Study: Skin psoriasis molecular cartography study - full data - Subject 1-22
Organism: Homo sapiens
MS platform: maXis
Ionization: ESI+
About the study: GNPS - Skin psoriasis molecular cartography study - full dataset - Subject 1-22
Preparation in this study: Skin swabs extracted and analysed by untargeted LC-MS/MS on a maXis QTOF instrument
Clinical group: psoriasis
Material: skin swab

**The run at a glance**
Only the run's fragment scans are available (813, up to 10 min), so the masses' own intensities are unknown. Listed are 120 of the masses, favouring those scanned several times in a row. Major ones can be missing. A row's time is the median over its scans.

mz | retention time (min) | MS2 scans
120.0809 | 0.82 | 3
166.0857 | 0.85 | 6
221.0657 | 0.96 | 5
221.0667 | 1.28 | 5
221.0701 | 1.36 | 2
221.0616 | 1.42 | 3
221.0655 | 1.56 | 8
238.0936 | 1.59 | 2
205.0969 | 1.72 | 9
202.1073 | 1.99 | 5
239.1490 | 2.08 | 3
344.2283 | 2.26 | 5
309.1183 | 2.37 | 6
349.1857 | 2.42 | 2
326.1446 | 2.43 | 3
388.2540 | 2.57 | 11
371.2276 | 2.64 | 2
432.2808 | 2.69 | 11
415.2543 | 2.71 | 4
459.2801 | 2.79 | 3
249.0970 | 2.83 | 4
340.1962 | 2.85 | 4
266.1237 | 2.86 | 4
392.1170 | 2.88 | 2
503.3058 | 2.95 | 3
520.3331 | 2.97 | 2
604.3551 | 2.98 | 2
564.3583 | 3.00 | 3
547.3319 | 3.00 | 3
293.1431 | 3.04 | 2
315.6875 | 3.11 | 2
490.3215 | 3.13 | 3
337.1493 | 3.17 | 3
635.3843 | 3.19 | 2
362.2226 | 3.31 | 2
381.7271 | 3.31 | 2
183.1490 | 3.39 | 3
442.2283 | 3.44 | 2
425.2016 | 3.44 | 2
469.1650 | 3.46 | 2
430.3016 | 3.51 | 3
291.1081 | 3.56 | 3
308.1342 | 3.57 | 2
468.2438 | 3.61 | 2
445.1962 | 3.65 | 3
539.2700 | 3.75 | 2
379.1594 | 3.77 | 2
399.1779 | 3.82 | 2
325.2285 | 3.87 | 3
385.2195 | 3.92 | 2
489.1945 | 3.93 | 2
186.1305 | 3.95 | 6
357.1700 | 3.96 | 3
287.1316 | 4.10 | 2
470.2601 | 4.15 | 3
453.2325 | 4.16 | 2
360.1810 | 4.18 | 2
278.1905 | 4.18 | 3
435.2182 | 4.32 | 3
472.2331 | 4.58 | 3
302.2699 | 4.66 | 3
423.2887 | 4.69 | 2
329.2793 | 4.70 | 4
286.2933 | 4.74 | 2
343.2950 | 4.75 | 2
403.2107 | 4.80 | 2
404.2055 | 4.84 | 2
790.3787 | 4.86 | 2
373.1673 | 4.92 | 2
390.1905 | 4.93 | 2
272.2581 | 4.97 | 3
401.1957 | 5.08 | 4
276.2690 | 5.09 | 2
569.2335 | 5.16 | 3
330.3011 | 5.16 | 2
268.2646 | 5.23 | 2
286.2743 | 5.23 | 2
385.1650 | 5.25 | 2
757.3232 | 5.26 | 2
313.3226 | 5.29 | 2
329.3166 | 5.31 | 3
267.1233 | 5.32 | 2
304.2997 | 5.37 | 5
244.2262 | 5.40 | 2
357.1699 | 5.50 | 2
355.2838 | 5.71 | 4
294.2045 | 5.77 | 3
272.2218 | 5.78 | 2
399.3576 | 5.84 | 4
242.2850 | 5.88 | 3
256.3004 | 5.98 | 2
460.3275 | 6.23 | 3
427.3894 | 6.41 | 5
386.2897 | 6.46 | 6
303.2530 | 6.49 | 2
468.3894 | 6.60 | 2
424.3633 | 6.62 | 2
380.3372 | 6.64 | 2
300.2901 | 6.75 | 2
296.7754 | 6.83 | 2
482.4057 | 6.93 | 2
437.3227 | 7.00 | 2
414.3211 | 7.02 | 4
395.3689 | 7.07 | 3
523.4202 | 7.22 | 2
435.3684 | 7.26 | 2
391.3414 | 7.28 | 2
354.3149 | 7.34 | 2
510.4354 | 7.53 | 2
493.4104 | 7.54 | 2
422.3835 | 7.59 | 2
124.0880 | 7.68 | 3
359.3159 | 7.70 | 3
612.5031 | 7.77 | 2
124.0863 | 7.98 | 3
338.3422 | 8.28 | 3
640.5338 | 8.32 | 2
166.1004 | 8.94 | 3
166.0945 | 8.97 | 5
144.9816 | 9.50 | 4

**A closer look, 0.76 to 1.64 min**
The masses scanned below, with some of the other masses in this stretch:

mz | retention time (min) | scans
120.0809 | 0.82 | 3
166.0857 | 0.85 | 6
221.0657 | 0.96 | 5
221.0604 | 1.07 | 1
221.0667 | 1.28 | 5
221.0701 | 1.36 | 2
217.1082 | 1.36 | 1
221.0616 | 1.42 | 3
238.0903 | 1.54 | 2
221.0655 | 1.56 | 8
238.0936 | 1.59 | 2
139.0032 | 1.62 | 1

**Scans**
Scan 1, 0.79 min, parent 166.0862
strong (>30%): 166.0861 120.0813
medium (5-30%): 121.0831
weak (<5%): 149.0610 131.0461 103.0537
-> Phenylalanine, NC(Cc1ccccc1)C(=O)O; C9H11NO2, [M+H]+. No standard was run. Class: Carboxylic acids and derivatives.
Structure candidates for C9H11NO2 [M+H]+, most likely first:
Phenylalanine, NC(Cc1ccccc1)C(=O)O: 0.93
not listed: 0.07
Peak formulas, by exact mass:
166.0861 C9H12NO2+ (precursor)
149.0610 C9H9O2+ (loss of NH3)
120.0813 C8H10N+ phenylalanine immonium
103.0537 C8H7+ (loss of CH5NO2)

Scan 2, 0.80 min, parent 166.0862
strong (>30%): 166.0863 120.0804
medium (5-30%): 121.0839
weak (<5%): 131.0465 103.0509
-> Ion formula probably C9H12NO2+. A better scan would help confirm this.
Structure candidates for C9H11NO2 [M+H]+, most likely first:
Phenylalanine, NC(Cc1ccccc1)C(=O)O: 0.22
not listed: 0.78
Peak formulas, by exact mass:
166.0863 C9H12NO2+ (precursor)
120.0804 C8H10N+ (loss of CH2O2)

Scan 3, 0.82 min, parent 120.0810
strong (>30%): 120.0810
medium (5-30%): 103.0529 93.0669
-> Ion formula probably C8H10N+. A better scan would help confirm this.

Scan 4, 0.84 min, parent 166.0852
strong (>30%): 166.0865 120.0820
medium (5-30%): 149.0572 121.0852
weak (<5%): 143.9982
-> Likely Phenylalanine, NC(Cc1ccccc1)C(=O)O (C9H11NO2, [M+H]+).
Structure candidates for C9H11NO2 [M+H]+, most likely first:
Phenylalanine, NC(Cc1ccccc1)C(=O)O: 0.87
not listed: 0.13
Peak formulas, by exact mass:
166.0865 C9H12NO2+ (precursor)
120.0820 C8H10N+ phenylalanine immonium

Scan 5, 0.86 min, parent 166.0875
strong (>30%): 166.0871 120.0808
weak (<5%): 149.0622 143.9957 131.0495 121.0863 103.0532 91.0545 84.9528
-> Phenylalanine, NC(Cc1ccccc1)C(=O)O; C9H11NO2, [M+H]+. No standard was run. Class: Carboxylic acids and derivatives.
Structure candidates for C9H11NO2 [M+H]+, most likely first:
Phenylalanine, NC(Cc1ccccc1)C(=O)O: 0.92
not listed: 0.08
Peak formulas, by exact mass:
166.0871 C9H12NO2+ (precursor)
131.0495 C9H7O+ (loss of H2O + NH3)
120.0808 C8H10N+ phenylalanine immonium

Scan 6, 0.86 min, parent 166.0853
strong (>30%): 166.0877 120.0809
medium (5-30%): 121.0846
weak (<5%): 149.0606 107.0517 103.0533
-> Ion formula C9H12NO2+; adduct and structure open. A better scan would help confirm this.
Peak formulas, by exact mass:
166.0877 C9H12NO2+ (precursor)
149.0606 C9H9O2+ (loss of NH3)
120.0809 C8H10N+ (loss of CH2O2)

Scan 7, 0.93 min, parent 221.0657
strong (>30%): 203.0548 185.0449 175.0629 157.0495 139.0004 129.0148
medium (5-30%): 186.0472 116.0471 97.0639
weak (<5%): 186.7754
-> Likely formula C8H12O7 ([M+H]+, ion C8H13O7+). Class: Carboxylic acids and derivatives.
Peak formulas, by exact mass:
203.0548 C8H11O6+ (loss of H2O)
185.0449 C8H9O5+ (loss of 2 H2O)
157.0495 C7H9O4+ (loss of CH2O2 + H2O)
97.0639 C6H9O+ (loss of C2H4O6)

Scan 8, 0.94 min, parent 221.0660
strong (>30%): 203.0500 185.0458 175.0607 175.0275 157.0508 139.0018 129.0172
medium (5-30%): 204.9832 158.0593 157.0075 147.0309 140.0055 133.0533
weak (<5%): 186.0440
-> Precursor loses 2 H2O to 185.0458, CH2O2 to 175.0607, CH2O2 + H2O to 157.0508. Candidate ion formulas, none certain: C9H9N4O3+, score 0.55; C8H13O7+, score 0.40. The first would be C9H8N4O3 as [M+H]+. Under C9H9N4O3+: fragment formulas: 185.0458 C9H5N4O+, 175.0607 C8H7N4O+, 157.0508 C8H5N4+. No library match.

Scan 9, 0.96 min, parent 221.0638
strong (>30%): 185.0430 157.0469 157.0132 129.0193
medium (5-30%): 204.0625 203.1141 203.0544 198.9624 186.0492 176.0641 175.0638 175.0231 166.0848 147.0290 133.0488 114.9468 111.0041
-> Ion formula C8H13O7+; adduct and structure open. A better scan would help confirm this.

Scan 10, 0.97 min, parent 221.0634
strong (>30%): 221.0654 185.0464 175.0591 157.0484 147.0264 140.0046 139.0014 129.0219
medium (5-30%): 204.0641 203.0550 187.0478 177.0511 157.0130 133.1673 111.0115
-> Precursor loses CH2O2 to 175.0591, CH2O2 + H2O to 157.0484. No confident formula. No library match.

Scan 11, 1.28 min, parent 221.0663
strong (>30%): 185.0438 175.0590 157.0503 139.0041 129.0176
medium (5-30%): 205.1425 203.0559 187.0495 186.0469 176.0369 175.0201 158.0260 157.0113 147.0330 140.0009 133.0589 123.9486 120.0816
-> Precursor loses H2O to 203.0559, CH2O2 + H2O to 157.0503. Candidate ion formulas, none certain: C8H13O7+, score 0.69. The first would be C8H12O7 as [M+H]+. Under C8H13O7+: assigned ions: 203.0559 C8H11O6+, 185.0438 C8H9O5+, 175.0590 C7H11O5+, 157.0503 C7H9O4+, 129.0176 C5H5O4+. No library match.

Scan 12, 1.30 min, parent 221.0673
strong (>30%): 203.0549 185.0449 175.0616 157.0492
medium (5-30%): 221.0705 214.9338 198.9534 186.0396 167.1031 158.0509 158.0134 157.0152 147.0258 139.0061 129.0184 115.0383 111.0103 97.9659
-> Likely formula C8H12O7 ([M+H]+, ion C8H13O7+).
Peak formulas, by exact mass:
203.0549 C8H11O6+ (loss of H2O)
185.0449 C8H9O5+ (loss of 2 H2O)
175.0616 C7H11O5+ (loss of CH2O2)
157.0492 C7H9O4+ (loss of CH2O2 + H2O)
129.0184 C5H5O4+ (loss of C3H8O3)
115.0383 C5H7O3+ (loss of C3H6O4)

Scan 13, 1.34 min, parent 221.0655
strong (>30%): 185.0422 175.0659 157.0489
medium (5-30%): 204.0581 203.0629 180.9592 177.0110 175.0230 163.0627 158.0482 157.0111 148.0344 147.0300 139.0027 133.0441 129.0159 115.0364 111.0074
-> Ion formula probably C8H13O7+. The call may need more than this one scan.

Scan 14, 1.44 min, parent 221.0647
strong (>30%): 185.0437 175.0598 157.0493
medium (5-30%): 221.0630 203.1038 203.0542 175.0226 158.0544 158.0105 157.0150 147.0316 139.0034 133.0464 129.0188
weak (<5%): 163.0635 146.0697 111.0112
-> Likely formula C8H12O7 ([M+H]+, ion C8H13O7+). Class: Carboxylic acids and derivatives. A better scan would help confirm this.
Peak formulas, by exact mass:
203.0542 C8H11O6+ (loss of H2O)
185.0437 C8H9O5+ (loss of 2 H2O)
175.0598 C7H11O5+ (loss of CH2O2)
175.0226 C6H7O6+ (loss of C2H6O)
157.0493 C7H9O4+ (loss of CH2O2 + H2O)
129.0188 C5H5O4+ (loss of C3H8O3)

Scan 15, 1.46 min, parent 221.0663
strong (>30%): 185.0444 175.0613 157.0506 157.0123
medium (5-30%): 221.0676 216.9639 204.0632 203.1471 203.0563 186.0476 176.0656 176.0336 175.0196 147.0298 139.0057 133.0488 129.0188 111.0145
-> Likely formula C8H12O7 ([M+H]+, ion C8H13O7+). Class: Carboxylic acids and derivatives.
Peak formulas, by exact mass:
221.0676 C8H13O7+ (precursor)
203.0563 C8H11O6+ (loss of H2O)
185.0444 C8H9O5+ (loss of 2 H2O)
175.0613 C7H11O5+ (loss of CH2O2)
157.0506 C7H9O4+ (loss of CH2O2 + H2O)
157.0123 C6H5O5+
147.0298 C5H7O5+ (loss of C3H6O2)
133.0488 C5H9O4+ (loss of C3H4O3)
129.0188 C5H5O4+ (loss of C3H8O3)

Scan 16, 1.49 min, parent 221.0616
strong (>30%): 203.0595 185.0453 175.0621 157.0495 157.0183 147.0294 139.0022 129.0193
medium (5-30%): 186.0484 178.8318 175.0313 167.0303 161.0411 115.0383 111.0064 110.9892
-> Precursor loses C2H4O2 to 161.0411. Fragments with one fitting formula: 129.0193 C5H5O4+. No confident formula. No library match.

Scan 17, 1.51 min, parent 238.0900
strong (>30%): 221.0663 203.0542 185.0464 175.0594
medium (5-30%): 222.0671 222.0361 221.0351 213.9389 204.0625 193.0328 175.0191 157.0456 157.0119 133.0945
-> Appears at about the same time as scan 14, and together they fit one molecule, C8H12O7, as [M+H]+ there and [M+NH4]+ here. That would make the ion C8H16NO7+.
Peak formulas, by exact mass:
221.0663 C8H13O7+ (loss of NH3)
203.0542 C8H11O6+ (loss of H2O + NH3)
175.0594 C7H11O5+ (loss of CH5NO2)

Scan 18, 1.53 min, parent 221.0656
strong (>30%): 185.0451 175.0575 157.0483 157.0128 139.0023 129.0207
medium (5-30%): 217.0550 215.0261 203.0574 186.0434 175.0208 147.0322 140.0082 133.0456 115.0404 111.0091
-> Ion formula C8H13O7+; adduct and structure open. Another ion of the same compound would help confirm this.

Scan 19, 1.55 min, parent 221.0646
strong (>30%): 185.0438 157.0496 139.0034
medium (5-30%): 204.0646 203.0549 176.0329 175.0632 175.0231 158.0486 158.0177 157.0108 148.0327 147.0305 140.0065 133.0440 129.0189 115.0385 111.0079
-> Ion formula C8H13O7+; adduct and structure open.
Peak formulas, by exact mass:
203.0549 C8H11O6+ (loss of H2O)
185.0438 C8H9O5+ (loss of 2 H2O)
175.0231 C6H7O6+ (loss of C2H6O)
157.0496 C7H9O4+ (loss of CH2O2 + H2O)
129.0189 C5H5O4+ (loss of C3H8O3)
115.0385 C5H7O3+ (loss of C3H6O4)
111.0079 C5H3O3+

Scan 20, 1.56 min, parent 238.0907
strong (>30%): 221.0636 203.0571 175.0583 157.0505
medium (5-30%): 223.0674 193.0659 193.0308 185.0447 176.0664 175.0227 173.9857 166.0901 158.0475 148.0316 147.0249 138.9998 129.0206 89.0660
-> Appears at about the same time as scan 14, and together they fit one molecule, C8H12O7, as [M+H]+ there and [M+NH4]+ here. That would make the ion C8H16NO7+.

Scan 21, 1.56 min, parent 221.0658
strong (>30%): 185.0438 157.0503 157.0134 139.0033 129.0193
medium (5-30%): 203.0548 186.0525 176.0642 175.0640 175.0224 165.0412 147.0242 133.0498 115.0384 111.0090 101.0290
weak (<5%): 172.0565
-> Likely formula C8H12O7 ([M+H]+, ion C8H13O7+).
Peak formulas, by exact mass:
203.0548 C8H11O6+ (loss of H2O)
186.0525 C8H10O5+•
185.0438 C8H9O5+ (loss of 2 H2O)
157.0503 C7H9O4+ (loss of CH2O2 + H2O)
157.0134 C6H5O5+
133.0498 C5H9O4+ (loss of C3H4O3)
129.0193 C5H5O4+ (loss of C3H8O3)
115.0384 C5H7O3+ (loss of C3H6O4)
111.0090 C5H3O3+

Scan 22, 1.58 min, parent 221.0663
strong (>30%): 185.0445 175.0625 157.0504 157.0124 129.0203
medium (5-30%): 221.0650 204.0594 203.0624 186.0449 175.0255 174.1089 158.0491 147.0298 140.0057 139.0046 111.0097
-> Ion formula probably C8H13O7+. Another ion of the same compound would help confirm this.
Peak formulas, by exact mass:
221.0650 C8H13O7+ (precursor)
185.0445 C8H9O5+ (loss of 2 H2O)
157.0504 C7H9O4+ (loss of CH2O2 + H2O)
157.0124 C6H5O5+
147.0298 C5H7O5+ (loss of C3H6O2)

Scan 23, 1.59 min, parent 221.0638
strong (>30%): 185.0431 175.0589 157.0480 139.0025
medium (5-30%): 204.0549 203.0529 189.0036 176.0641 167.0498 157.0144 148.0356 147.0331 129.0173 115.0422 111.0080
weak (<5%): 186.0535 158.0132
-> Precursor loses H2O to 203.0529, 2 H2O to 185.0431, CH2O2 to 175.0589, CH2O2 + H2O to 157.0480. No confident formula. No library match.

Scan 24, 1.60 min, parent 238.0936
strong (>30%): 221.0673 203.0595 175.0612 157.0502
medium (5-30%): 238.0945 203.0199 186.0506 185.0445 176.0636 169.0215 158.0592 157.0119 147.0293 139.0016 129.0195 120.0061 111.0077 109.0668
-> Elutes with scan 14, and the two masses fit one molecule, C8H12O7, as [M+H]+ there and [M+NH4]+ here. Going by this scan only: Precursor loses NH3 to 221.0673. No confident formula. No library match.

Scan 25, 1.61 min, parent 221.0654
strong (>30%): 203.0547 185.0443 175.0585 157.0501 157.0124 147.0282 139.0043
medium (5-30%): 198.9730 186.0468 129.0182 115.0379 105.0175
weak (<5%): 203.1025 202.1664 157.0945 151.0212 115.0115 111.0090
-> Ion formula C8H13O7+; adduct and structure open. Class: Carboxylic acids and derivatives.
Peak formulas, by exact mass:
203.0547 C8H11O6+ (loss of H2O)
185.0443 C8H9O5+ (loss of 2 H2O)
157.0501 C7H9O4+ (loss of CH2O2 + H2O)
157.0124 C6H5O5+
147.0282 C5H7O5+ (loss of C3H6O2)
129.0182 C5H5O4+ (loss of C3H8O3)
115.0379 C5H7O3+ (loss of C3H6O4)
111.0090 C5H3O3+
105.0175 C3H5O4+ (loss of C5H8O3)

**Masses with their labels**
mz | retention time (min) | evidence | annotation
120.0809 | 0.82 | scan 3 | tentatively C8H10N+
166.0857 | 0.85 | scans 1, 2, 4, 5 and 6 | Phenylalanine, C9H11NO2 [M+H]+
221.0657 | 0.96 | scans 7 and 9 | probably C8H12O7 [M+H]+
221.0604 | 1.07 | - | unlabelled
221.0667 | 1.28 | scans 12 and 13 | probably C8H12O7 [M+H]+
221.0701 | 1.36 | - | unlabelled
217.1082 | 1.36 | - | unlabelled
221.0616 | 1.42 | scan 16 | unlabelled
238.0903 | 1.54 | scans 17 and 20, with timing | probably [M+NH4]+ of the molecule that gives 221.0655 (C8H12O7)
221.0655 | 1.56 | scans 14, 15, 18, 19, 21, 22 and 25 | probably C8H12O7 [M+H]+
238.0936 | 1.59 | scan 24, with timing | probably [M+NH4]+ of the molecule that gives 221.0655 (C8H12O7)
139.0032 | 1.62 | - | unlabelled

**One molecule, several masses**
- At 1.56 min, 3 masses probably come from one molecule, C8H12O7: 221.0655 [M+H]+, 238.0903 [M+NH4]+ and 238.0936 [M+NH4]+.